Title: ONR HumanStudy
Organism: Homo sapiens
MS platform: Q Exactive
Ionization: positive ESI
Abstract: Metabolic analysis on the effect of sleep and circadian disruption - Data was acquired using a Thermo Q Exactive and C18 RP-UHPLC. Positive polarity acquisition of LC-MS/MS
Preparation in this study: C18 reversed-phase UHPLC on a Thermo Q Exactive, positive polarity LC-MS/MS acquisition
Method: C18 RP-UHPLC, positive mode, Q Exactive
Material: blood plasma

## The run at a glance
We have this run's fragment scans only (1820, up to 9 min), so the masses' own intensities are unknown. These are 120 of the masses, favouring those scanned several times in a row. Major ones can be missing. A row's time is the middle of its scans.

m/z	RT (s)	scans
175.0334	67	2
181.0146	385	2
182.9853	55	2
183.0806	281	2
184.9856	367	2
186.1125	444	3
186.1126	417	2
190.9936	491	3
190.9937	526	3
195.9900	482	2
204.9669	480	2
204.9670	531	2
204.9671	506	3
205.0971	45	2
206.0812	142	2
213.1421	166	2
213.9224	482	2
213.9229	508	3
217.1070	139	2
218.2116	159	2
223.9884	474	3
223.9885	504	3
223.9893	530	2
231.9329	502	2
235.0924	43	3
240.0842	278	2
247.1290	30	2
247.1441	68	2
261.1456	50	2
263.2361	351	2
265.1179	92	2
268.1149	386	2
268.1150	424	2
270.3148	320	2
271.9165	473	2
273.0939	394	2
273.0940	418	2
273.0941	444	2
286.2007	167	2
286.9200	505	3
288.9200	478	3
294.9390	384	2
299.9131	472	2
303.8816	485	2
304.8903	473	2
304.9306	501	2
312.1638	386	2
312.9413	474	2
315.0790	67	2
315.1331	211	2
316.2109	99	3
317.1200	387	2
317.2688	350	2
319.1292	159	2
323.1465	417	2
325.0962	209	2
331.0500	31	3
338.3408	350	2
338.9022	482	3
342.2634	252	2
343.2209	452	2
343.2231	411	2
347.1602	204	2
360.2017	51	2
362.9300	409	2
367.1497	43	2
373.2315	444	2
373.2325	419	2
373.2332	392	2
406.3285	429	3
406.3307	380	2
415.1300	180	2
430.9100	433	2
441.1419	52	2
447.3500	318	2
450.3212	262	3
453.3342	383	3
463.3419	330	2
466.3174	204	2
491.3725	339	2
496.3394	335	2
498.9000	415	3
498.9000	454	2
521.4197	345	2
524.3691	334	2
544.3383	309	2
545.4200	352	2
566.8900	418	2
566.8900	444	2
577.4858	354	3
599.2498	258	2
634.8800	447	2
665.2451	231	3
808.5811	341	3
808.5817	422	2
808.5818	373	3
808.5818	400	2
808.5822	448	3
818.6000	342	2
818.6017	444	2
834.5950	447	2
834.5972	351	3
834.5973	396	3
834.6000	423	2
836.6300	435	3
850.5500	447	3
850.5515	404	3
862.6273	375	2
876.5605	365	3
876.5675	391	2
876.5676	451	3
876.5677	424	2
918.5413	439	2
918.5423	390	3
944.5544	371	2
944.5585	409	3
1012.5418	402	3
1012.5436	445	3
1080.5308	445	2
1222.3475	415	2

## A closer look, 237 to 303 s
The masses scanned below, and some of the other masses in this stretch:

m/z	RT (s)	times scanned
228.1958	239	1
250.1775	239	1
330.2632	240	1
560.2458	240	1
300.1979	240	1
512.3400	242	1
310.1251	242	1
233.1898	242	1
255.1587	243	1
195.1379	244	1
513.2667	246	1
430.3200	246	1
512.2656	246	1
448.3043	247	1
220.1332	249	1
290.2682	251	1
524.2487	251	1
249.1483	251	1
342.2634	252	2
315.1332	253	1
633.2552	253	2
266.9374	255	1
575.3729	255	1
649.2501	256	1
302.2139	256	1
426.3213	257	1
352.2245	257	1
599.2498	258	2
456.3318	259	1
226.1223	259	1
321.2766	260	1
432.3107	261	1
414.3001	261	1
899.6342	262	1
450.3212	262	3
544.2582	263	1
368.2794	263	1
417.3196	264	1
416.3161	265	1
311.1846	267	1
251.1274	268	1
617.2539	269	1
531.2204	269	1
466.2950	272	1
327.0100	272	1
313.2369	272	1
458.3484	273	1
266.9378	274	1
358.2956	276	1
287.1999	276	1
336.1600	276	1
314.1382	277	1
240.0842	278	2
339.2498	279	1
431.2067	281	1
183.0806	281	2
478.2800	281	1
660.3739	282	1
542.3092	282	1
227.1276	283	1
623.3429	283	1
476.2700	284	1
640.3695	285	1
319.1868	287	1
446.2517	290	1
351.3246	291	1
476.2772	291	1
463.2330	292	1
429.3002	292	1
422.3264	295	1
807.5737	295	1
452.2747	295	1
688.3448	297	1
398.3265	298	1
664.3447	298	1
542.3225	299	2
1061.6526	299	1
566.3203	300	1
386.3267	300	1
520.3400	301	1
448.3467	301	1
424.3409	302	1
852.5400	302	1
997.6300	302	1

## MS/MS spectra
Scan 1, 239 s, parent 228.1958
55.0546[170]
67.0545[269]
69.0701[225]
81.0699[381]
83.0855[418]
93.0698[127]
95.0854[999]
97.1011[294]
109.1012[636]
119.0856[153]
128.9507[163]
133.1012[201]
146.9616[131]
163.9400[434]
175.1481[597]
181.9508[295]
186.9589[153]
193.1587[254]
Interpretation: The ion is C13H26NO2+.
Assigned peaks: 193.1587 C13H21O+ (H2O + NH3 lost); 175.1481 C13H19+ (2 H2O + NH3 lost); 133.1012 C10H13+; 119.0856 C9H11+; 109.1012 C8H13+; 97.1011 C7H13+; 95.0854 C7H11+; 93.0698 C7H9+; 83.0855 C6H11+; 81.0699 C6H9+; 69.0701 C5H9+; 67.0545 C5H7+; 55.0546 C4H7+

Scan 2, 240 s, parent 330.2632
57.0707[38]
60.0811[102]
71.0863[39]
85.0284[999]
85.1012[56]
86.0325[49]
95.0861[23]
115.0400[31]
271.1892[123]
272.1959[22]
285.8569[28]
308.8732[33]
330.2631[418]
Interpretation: Fragments are those of a acylcarnitine. Mass fits CAR 11:0, C18H35NO4, as [M+H]+.
Assigned peaks: 330.2631 C18H36NO4+ (precursor); 271.1892 C15H27O4+ (C3H9N lost); 85.1012 C6H13+; 85.0284 C4H5O2+; 60.0811 C3H10N+

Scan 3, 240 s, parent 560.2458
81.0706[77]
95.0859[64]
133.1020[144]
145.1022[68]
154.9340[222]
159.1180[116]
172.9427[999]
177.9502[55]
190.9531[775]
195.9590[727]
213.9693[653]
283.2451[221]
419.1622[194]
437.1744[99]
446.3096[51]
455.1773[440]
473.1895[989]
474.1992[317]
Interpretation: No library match. No formula scored well. Low-mass fragments fit 133.1020 C10H13+, 95.0859 C7H11+, 81.0706 C6H9+.

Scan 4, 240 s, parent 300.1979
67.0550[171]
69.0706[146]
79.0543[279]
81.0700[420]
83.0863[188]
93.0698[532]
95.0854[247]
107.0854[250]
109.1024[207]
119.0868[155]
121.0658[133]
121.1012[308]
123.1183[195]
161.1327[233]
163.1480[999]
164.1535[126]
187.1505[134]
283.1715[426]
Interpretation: The ion is C16H30NO2S+.
Assigned peaks: 283.1715 C16H27O2S+ (NH3 lost); 187.1505 C11H23S+; 163.1480 C12H19+; 161.1327 C12H17+; 121.1012 C9H13+; 121.0658 C8H9O+; 107.0854 C8H11+; 95.0854 C7H11+; 93.0698 C7H9+; 83.0863 C6H11+; 81.0700 C6H9+; 79.0543 C6H7+; 69.0706 C5H9+; 67.0550 C5H7+

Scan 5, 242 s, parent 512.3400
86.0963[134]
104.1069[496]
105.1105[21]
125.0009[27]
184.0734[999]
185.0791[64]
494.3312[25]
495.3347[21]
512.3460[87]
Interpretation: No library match. No formula scored well. Low-mass fragments fit 104.1069 C5H14NO+, 86.0963 C5H12N+.

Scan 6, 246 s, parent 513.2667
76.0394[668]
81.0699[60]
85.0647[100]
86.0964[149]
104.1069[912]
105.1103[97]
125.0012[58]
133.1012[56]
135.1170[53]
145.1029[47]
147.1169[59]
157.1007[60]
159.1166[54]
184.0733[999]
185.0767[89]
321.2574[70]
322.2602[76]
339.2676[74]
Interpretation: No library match. No formula scored well. Low-mass fragments fit 159.1166 C12H15+, 157.1007 C12H13+, 147.1169 C11H15+, 135.1170 C10H15+, 133.1012 C10H13+, 104.1069 C5H14NO+, 86.0964 C5H12N+, 81.0699 C6H9+, 76.0394 C2H6NO2+.

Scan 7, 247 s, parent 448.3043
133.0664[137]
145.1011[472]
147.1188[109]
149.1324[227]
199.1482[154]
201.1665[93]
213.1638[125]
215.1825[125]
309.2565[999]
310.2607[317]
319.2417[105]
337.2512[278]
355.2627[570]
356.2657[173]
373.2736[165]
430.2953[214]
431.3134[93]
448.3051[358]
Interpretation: Ion C26H42NO5+, likely [M+H]+ of C26H41NO5; structure open.
Assigned peaks: 448.3051 C26H42NO5+ (precursor); 430.2953 C26H40NO4+ (H2O lost); 373.2736 C24H37O3+ (C2H5NO2 lost); 355.2627 C24H35O2+ (C2H7NO3 lost); 337.2512 C24H33O+; 319.2417 C24H31+; 309.2565 C23H33+; 213.1638 C16H21+; 199.1482 C15H19+; 149.1324 C11H17+; 145.1011 C11H13+
Possible structures for C26H41NO5 [M+H]+ (probability): CC(CCC(=O)NCC(=O)O)C1CCC2C3CCC4CC(O)CCC4(C)C3CC(=O)C12C (in silico), p=12%; none of these, p=88%

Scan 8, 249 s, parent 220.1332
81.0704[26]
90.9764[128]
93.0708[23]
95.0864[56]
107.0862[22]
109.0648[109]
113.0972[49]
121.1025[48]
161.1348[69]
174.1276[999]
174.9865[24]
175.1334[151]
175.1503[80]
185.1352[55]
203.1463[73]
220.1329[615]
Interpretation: Ion C13H18NO2+, likely [M+H]+ of C13H17NO2; structure open.
Assigned peaks: 220.1329 C13H18NO2+ (precursor); 174.1276 C12H16N+ (CH2O2 lost); 109.0648 C7H9O+; 95.0864 C7H11+
Possible structures for C13H17NO2 [M+H]+ (probability): Pethidinic acid, CN1CCC(C(=O)O)(c2ccccc2)CC1, p=14%; none of these, p=86%

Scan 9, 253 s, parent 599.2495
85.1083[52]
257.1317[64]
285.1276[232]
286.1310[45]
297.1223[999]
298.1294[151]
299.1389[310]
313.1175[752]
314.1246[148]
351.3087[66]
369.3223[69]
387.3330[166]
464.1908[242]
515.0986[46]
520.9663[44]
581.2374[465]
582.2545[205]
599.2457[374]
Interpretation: Tentative composition C33H35N4O7+.
Assigned peaks: 599.2457 C33H35N4O7+ (precursor); 581.2374 C33H33N4O6+ (H2O lost); 314.1246 C14H20NO7+; 313.1175 C17H17N2O4+; 299.1389 C17H19N2O3+; 298.1294 C14H20NO6+; 297.1223 C17H17N2O3+; 285.1276 C21H17O+; 257.1317 C20H17+

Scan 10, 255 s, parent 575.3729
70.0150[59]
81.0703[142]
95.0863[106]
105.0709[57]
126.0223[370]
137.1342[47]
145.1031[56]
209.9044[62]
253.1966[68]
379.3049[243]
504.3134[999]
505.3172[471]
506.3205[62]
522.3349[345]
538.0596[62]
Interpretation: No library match. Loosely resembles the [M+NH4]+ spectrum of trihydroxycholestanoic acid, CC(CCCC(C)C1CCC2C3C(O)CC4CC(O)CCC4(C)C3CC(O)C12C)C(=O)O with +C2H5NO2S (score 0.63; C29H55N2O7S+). No formula scored well. Low-mass fragments fit 95.0863 C7H11+, 81.0703 C6H9+.

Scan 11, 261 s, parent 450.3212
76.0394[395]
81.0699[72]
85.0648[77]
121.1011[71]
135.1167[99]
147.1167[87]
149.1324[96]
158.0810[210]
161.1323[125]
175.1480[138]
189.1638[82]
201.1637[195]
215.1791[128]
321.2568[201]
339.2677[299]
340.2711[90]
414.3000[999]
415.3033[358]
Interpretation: C26H43NO5, seen as [M+H]+. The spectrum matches Glycoursodeoxycholic acid, CC(CCC(=O)NCC(=O)O)C1CCC2C3C(O)CC4CC(O)CCC4(C)C3CCC12C (MSI level 2).
Assigned peaks: 414.3000 C26H40NO3+ (2 H2O lost); 339.2677 C24H35O+; 321.2568 C24H33+; 215.1791 C16H23+; 201.1637 C15H21+; 189.1638 C14H21+; 175.1480 C13H19+; 161.1323 C12H17+; 158.0810 C7H12NO3+; 149.1324 C11H17+; 147.1167 C11H15+; 135.1167 C10H15+; 121.1011 C9H13+; 85.0648 C5H9O+; 81.0699 C6H9+; 76.0394 C2H6NO2+

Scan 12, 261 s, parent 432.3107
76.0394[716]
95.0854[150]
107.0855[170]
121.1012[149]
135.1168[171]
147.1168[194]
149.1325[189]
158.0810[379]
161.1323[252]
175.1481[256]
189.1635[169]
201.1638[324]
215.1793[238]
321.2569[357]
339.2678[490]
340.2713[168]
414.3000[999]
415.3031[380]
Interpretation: Appears at about the same time as scan 11, and the two masses fit one molecule, C26H43NO5, as [M+H]+ there and [M+H-H2O]+ here. The ion is then C26H42NO4+.
Assigned peaks: 414.3000 C26H40NO3+ (H2O lost); 339.2678 C24H35O+ (C2H7NO3 lost); 321.2569 C24H33+; 215.1793 C16H23+; 201.1638 C15H21+; 189.1635 C14H21+; 175.1481 C13H19+; 161.1323 C12H17+; 158.0810 C7H12NO3+; 149.1325 C11H17+; 147.1168 C11H15+; 135.1168 C10H15+; 121.1012 C9H13+; 107.0855 C8H11+; 95.0854 C7H11+; 76.0394 C2H6NO2+

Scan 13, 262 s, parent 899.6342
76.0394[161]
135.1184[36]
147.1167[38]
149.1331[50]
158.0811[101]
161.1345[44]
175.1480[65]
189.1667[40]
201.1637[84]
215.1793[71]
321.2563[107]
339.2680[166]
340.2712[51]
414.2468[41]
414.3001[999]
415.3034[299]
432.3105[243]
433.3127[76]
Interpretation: Comes out with scan 11, and together they fit one molecule, C26H43NO5, as [M+H]+ there and [2M+H]+ here. That would make the ion C52H87N2O10+.
Assigned peaks: 432.3105 C26H42NO4+; 414.3001 C26H40NO3+; 414.2468 C21H36NO7+; 339.2680 C24H35O+; 321.2563 C24H33+; 215.1793 C16H23+; 201.1637 C15H21+; 175.1480 C13H19+; 158.0811 C7H12NO3+; 149.1331 C11H17+; 76.0394 C2H6NO2+

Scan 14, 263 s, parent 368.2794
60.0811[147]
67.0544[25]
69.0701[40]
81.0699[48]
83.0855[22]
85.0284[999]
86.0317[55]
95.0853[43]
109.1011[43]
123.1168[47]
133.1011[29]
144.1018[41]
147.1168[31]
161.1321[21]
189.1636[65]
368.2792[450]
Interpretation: Lipid: CAR 14:2 (C21H37NO4, [M+H]+). Double-bond position and branching are not determined.
Assigned peaks: 368.2792 C21H38NO4+ (precursor); 189.1636 C14H21+; 144.1018 C7H14NO2+; 123.1168 C9H15+; 109.1011 C8H13+; 95.0853 C7H11+; 85.0284 C4H5O2+; 81.0699 C6H9+; 69.0701 C5H9+; 60.0811 C3H10N+

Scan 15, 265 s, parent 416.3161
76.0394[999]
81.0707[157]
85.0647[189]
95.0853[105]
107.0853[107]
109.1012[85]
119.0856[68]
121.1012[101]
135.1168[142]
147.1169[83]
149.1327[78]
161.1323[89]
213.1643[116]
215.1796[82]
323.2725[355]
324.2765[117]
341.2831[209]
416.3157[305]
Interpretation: The ion is C26H42NO3+. Class: Steroids and steroid derivatives.
Assigned peaks: 416.3157 C26H42NO3+ (precursor); 341.2831 C24H37O+ (C2H5NO2 lost); 323.2725 C24H35+ (C2H7NO3 lost); 215.1796 C16H23+; 213.1643 C16H21+; 161.1323 C12H17+; 149.1327 C11H17+; 147.1169 C11H15+; 135.1168 C10H15+; 121.1012 C9H13+; 119.0856 C9H11+; 109.1012 C8H13+; 107.0853 C8H11+; 95.0853 C7H11+; 85.0647 C5H9O+; 81.0707 C6H9+; 76.0394 C2H6NO2+

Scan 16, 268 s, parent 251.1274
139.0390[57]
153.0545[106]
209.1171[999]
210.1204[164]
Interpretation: The ion is C14H19O4+.
Assigned peaks: 209.1171 C12H17O3+ (C2H2O lost); 153.0545 C8H9O3+ (C6H10O lost); 139.0390 C7H7O3+
Possible structures (probability): CCCCCc1oc(CCC(=O)O)c(C(=O)O)c1C as [M+H-H2O]+, p=12%; (7-methoxy-2,2-dimethyl-3,4-dihydrochromen-6-yl) acetate, COc1cc2c(cc1OC(C)=O)CCC(C)(C)O2 as [M+H]+, p=10%; none of these, p=78%

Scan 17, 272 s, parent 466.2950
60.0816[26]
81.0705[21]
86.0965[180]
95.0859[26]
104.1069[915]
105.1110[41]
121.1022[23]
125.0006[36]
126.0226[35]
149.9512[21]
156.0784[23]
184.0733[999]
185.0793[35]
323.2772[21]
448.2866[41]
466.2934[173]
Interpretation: LPC 14:1, C22H44NO7P, [M+H]+; lysophosphatidylcholine by its class-specific fragments.
Assigned peaks: 466.2934 C22H45NO7P+ (precursor); 184.0733 C5H15NO4P+; 104.1069 C5H14NO+; 86.0965 C5H12N+

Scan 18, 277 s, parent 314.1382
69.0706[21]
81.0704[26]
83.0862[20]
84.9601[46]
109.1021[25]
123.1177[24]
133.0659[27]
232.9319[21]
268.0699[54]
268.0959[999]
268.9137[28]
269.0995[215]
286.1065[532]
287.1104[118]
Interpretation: [M+H]+ of C18H19NO4: Coumarin 314, CCOC(=O)c1cc2cc3c4c(c2oc1=O)CCCN4CCC3.
Assigned peaks: 286.1065 C16H16NO4+ (C2H4 lost); 268.0959 C16H14NO3+ (C2H6O lost)
Possible structures for C18H19NO4 [M+H]+ (probability): Coumarin 314, CCOC(=O)c1cc2cc3c4c(c2oc1=O)CCCN4CCC3, p=91%; none of these, p=9%

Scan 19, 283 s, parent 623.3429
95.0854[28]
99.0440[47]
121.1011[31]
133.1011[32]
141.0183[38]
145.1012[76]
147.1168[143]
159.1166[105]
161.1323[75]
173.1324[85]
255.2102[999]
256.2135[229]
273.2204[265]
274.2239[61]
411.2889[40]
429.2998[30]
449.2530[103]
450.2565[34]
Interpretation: Ion C33H51O11+, likely [M+H]+ of C33H50O11; structure open.
Assigned peaks: 449.2530 C25H37O7+; 411.2889 C27H39O3+; 273.2204 C19H29O+; 255.2102 C19H27+; 173.1324 C13H17+; 161.1323 C12H17+; 159.1166 C12H15+; 147.1168 C11H15+; 145.1012 C11H13+; 99.0440 C5H7O2+
Possible structures for C33H50O11 [M+H]+ (probability): CC1C2C(CC3C4CCC5CC(OC6OC(C(=O)O)C(O)C(O)C6O)CCC5(C)C4CCC32C)OC12CCC(C(=O)O)CO2 (in silico), p=14%; none of these, p=86%

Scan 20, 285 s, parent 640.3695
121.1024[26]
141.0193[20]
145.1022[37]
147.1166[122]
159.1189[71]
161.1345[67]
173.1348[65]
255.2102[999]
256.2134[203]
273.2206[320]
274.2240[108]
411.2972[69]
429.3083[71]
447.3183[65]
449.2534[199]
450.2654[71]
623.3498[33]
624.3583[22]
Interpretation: Comes out with scan 19, and the two masses fit one molecule, C33H50O11, as [M+H]+ there and [M+NH4]+ here. So this ion is probably C33H54NO11+.
Assigned peaks: 449.2534 C25H37O7+; 273.2206 C19H29O+; 255.2102 C19H27+; 147.1166 C11H15+

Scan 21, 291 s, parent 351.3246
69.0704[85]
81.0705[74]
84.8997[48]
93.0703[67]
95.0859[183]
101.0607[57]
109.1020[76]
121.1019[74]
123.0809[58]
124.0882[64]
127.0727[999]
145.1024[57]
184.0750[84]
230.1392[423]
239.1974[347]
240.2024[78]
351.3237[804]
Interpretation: Ion C19H39N6+, likely [M+H]+ of C19H38N6; structure open.
Assigned peaks: 351.3237 C19H39N6+ (precursor); 239.1974 C11H23N6+; 121.1019 C9H13+; 109.1020 C8H13+; 95.0859 C7H11+; 93.0703 C7H9+; 81.0705 C6H9+; 69.0704 C5H9+
Possible structures for C19H38N6 [M+H]+ (probability): CC(C)(C)CC(C)(C)Nc1nc(N)nc(NC(C)(C)CC(C)(C)C)n1 (in silico), p=15%; CCC(C)(C)C(C)(C)N(c1nc(N)nc(N)n1)C(C)(C)C(C)(C)CC, p=6%; none of these, p=79%

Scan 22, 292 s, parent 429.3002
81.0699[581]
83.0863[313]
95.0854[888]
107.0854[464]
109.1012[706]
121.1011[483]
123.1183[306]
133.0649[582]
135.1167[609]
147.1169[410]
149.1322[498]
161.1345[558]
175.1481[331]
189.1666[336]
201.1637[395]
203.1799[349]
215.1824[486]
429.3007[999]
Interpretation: The ion is C27H41O4+.
Assigned peaks: 429.3007 C27H41O4+ (precursor); 203.1799 C15H23+; 201.1637 C15H21+; 175.1481 C13H19+; 149.1322 C11H17+; 147.1169 C11H15+; 135.1167 C10H15+; 133.0649 C9H9O+; 121.1011 C9H13+; 109.1012 C8H13+; 107.0854 C8H11+; 95.0854 C7H11+; 83.0863 C6H11+; 81.0699 C6H9+

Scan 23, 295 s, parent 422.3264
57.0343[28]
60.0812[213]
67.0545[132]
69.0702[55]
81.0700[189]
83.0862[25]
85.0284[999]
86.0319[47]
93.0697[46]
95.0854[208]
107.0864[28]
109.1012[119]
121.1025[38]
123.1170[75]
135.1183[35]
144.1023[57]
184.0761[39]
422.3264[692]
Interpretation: The ion is C25H44NO4+.
Assigned peaks: 422.3264 C25H44NO4+ (precursor); 144.1023 C7H14NO2+; 123.1170 C9H15+; 109.1012 C8H13+; 95.0854 C7H11+; 93.0697 C7H9+; 85.0284 C4H5O2+; 81.0700 C6H9+; 69.0702 C5H9+; 67.0545 C5H7+; 60.0812 C3H10N+

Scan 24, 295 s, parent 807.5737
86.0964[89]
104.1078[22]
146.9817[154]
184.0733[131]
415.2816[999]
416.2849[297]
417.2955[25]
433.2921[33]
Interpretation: The ion is C48H80NaO8+. Another ion of the same compound would help confirm this.

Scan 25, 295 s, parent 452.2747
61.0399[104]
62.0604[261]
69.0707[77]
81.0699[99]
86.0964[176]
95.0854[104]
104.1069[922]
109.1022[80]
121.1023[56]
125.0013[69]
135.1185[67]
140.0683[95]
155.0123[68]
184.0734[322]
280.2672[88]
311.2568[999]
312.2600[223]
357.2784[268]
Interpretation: The ion is C21H43NO7P+.
Assigned peaks: 311.2568 C19H35O3+; 184.0734 C5H15NO4P+; 104.1069 C5H14NO+; 95.0854 C7H11+; 86.0964 C5H12N+; 81.0699 C6H9+; 69.0707 C5H9+; 62.0604 C2H8NO+

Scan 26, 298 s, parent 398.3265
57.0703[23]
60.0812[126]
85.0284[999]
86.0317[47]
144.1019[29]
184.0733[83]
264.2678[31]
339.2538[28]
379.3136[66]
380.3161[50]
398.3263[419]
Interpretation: CAR 16:1, C23H43NO4, [M+H]+; acylcarnitine by its class-specific fragments.
Assigned peaks: 398.3263 C23H44NO4+ (precursor); 380.3161 C23H42NO3+ (H2O lost); 85.0284 C4H5O2+; 60.0812 C3H10N+

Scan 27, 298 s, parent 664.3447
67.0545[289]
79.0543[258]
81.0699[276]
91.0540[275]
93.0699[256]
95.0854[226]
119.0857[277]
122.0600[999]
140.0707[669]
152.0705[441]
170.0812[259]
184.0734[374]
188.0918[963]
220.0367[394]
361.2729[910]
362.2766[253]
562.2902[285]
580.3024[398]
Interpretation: Ion C31H55NO12P+, likely [M+H]+ of C31H54NO12P; structure open.
Assigned peaks: 580.3024 C30H47NO8P+; 361.2729 C23H37O3+; 220.0367 C7H11NO5P+; 188.0918 C8H14NO4+; 184.0734 C5H15NO4P+; 170.0812 C8H12NO3+; 152.0705 C8H10NO2+; 140.0707 C7H10NO2+; 122.0600 C7H8NO+; 119.0857 C9H11+; 95.0854 C7H11+; 93.0699 C7H9+; 91.0540 C7H7+; 81.0699 C6H9+; 79.0543 C6H7+; 67.0545 C5H7+
Possible structures for C31H54NO12P [M+H]+ (probability): CCCCCC=CCC=CCC=CCC=CCCCC(=O)OC(CO)COP(=O)(O)OCCNCC1(O)OCC(O)C(O)C1O (in silico), p=14%; CCCCCC=CCC=CCC=CCC=CCCCC(=O)OCC(O)COP(=O)(O)OCCNCC1(O)OCC(O)C(O)C1O (in silico), p=8%; none of these, p=78%

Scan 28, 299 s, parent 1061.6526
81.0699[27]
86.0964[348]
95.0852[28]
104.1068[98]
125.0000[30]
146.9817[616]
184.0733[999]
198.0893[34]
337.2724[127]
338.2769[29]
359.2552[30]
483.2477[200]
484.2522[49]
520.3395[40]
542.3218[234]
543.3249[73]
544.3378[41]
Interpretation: The ion is C52H100N2NaO14P2+.
Assigned peaks: 146.9817 C2H5NaO4P+; 104.1068 C5H14NO+; 86.0964 C5H12N+

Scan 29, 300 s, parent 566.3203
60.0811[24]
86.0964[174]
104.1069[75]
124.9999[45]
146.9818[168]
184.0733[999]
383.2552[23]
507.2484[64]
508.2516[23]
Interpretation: The ion is C28H50NNaO7P+. Class: Glycerophospholipids.
Assigned peaks: 507.2484 C25H41NaO7P+ (C3H9N lost); 146.9818 C2H5NaO4P+; 104.1069 C5H14NO+; 86.0964 C5H12N+

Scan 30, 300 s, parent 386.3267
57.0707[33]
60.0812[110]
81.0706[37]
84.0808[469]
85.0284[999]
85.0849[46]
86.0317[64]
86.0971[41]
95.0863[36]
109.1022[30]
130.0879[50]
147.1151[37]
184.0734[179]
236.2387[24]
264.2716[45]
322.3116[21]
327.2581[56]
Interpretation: The ion is C22H44NO4+.
Assigned peaks: 86.0971 C5H12N+; 85.0284 C4H5O2+; 84.0808 C5H10N+; 60.0812 C3H10N+

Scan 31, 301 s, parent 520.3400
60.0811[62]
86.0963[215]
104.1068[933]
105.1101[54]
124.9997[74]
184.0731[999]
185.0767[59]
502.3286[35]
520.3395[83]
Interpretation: Lipid: LPC 18:2 (C26H50NO7P, [M+H]+). The chain is known only by its carbons and double bonds.
Assigned peaks: 520.3395 C26H51NO7P+ (precursor); 184.0731 C5H15NO4P+; 124.9997 C2H6O4P+; 104.1068 C5H14NO+; 86.0963 C5H12N+; 60.0811 C3H10N+

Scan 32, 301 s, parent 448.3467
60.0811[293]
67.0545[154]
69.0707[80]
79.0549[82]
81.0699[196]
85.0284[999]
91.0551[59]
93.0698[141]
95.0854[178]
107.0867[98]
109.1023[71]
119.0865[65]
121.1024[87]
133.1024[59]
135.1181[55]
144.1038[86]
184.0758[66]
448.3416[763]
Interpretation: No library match. Candidate ion formulas, none certain: C24H50NO4S+, score 0.12. Low-mass fragments fit 119.0865 C9H11+, 95.0854 C7H11+, 93.0698 C7H9+, 91.0551 C7H7+, 85.0284 C4H5O2+, 81.0699 C6H9+, 79.0549 C6H7+, 69.0707 C5H9+, 67.0545 C5H7+, 60.0811 C3H10N+.

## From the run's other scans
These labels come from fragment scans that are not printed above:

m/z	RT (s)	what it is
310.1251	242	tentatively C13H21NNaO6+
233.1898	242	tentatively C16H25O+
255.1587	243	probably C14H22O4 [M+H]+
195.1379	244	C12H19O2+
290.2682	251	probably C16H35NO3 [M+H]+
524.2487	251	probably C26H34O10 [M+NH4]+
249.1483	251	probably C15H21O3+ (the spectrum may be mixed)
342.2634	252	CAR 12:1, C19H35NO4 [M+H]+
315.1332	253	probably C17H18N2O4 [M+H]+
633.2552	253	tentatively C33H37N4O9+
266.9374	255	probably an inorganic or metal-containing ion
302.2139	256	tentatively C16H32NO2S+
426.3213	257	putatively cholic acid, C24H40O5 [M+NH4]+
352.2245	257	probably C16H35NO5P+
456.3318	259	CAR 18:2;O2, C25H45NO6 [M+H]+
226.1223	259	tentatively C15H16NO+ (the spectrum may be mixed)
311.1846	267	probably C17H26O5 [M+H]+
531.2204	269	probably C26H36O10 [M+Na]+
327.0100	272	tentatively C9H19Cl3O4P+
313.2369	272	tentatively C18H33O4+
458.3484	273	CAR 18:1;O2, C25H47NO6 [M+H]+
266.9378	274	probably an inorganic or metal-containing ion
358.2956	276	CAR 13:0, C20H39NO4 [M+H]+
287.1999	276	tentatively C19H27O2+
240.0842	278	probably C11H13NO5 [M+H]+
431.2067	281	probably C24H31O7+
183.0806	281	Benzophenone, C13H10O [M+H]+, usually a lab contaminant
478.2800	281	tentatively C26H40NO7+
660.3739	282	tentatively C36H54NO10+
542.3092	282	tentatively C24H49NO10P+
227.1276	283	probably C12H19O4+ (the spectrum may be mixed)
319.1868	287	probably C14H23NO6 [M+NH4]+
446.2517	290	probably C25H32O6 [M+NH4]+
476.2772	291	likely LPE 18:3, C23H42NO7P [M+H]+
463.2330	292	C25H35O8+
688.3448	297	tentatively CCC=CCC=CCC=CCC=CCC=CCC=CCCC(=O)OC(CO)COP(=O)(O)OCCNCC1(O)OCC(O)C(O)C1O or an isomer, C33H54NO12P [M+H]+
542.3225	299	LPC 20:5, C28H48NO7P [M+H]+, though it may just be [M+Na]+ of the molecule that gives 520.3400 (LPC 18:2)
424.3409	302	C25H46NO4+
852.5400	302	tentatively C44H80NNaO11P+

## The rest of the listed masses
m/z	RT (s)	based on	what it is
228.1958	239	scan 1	C13H26NO2+
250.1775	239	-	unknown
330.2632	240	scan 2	CAR 11:0, C18H35NO4 [M+H]+
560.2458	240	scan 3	unknown
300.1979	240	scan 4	C16H30NO2S+
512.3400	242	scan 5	unknown
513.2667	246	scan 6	unknown
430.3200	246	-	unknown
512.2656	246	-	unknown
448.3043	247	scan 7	probably C26H41NO5 [M+H]+
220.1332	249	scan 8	probably C13H17NO2 [M+H]+
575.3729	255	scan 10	unknown
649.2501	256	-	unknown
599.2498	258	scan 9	tentatively C33H35N4O7+
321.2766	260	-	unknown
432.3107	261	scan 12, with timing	probably [M+H-H2O]+ of the molecule that gives 450.3212 (putatively Glycoursodeoxycholic acid)
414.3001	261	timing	probably [M+H-2H2O]+ of the molecule that gives 450.3212 (putatively Glycoursodeoxycholic acid)
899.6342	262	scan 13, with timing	probably [2M+H]+ of the molecule that gives 450.3212 (putatively Glycoursodeoxycholic acid)
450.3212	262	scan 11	putatively Glycoursodeoxycholic acid, C26H43NO5 [M+H]+
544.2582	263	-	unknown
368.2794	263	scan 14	CAR 14:2, C21H37NO4 [M+H]+
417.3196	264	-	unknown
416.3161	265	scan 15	C26H42NO3+
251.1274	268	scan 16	C14H19O4+
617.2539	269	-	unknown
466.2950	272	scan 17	LPC 14:1, C22H44NO7P [M+H]+
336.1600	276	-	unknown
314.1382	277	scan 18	Coumarin 314, C18H19NO4 [M+H]+, usually a lab contaminant
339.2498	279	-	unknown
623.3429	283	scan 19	probably C33H50O11 [M+H]+
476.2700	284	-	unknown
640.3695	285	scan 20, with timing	probably [M+NH4]+ of the molecule that gives 623.3429 (C33H50O11)
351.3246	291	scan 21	probably C19H38N6 [M+H]+
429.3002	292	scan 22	C27H41O4+
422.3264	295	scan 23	C25H44NO4+
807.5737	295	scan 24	probably C48H80NaO8+
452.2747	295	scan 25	C21H43NO7P+
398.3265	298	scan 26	CAR 16:1, C23H43NO4 [M+H]+
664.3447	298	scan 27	probably C31H54NO12P [M+H]+
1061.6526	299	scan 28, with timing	probably [2M+Na]+ of the molecule that gives 520.3400 (LPC 18:2)
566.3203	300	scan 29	C28H50NNaO7P+
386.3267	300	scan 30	C22H44NO4+
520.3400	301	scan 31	LPC 18:2, C26H50NO7P [M+H]+
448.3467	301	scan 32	unknown
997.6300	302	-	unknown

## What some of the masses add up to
- At 262 s, 4 masses probably come from one molecule, putatively Glycoursodeoxycholic acid (C26H43NO5): 450.3212 [M+H]+, 432.3107 [M+H-H2O]+, 414.3001 [M+H-2H2O]+ and 899.6342 [2M+H]+.
- At 283 s, 2 masses probably come from one molecule, C33H50O11: 623.3429 [M+H]+ and 640.3695 [M+NH4]+.
- At 301 s, 2 masses probably come from one molecule, LPC 18:2 (C26H50NO7P): 520.3400 [M+H]+ and 1061.6526 [2M+Na]+.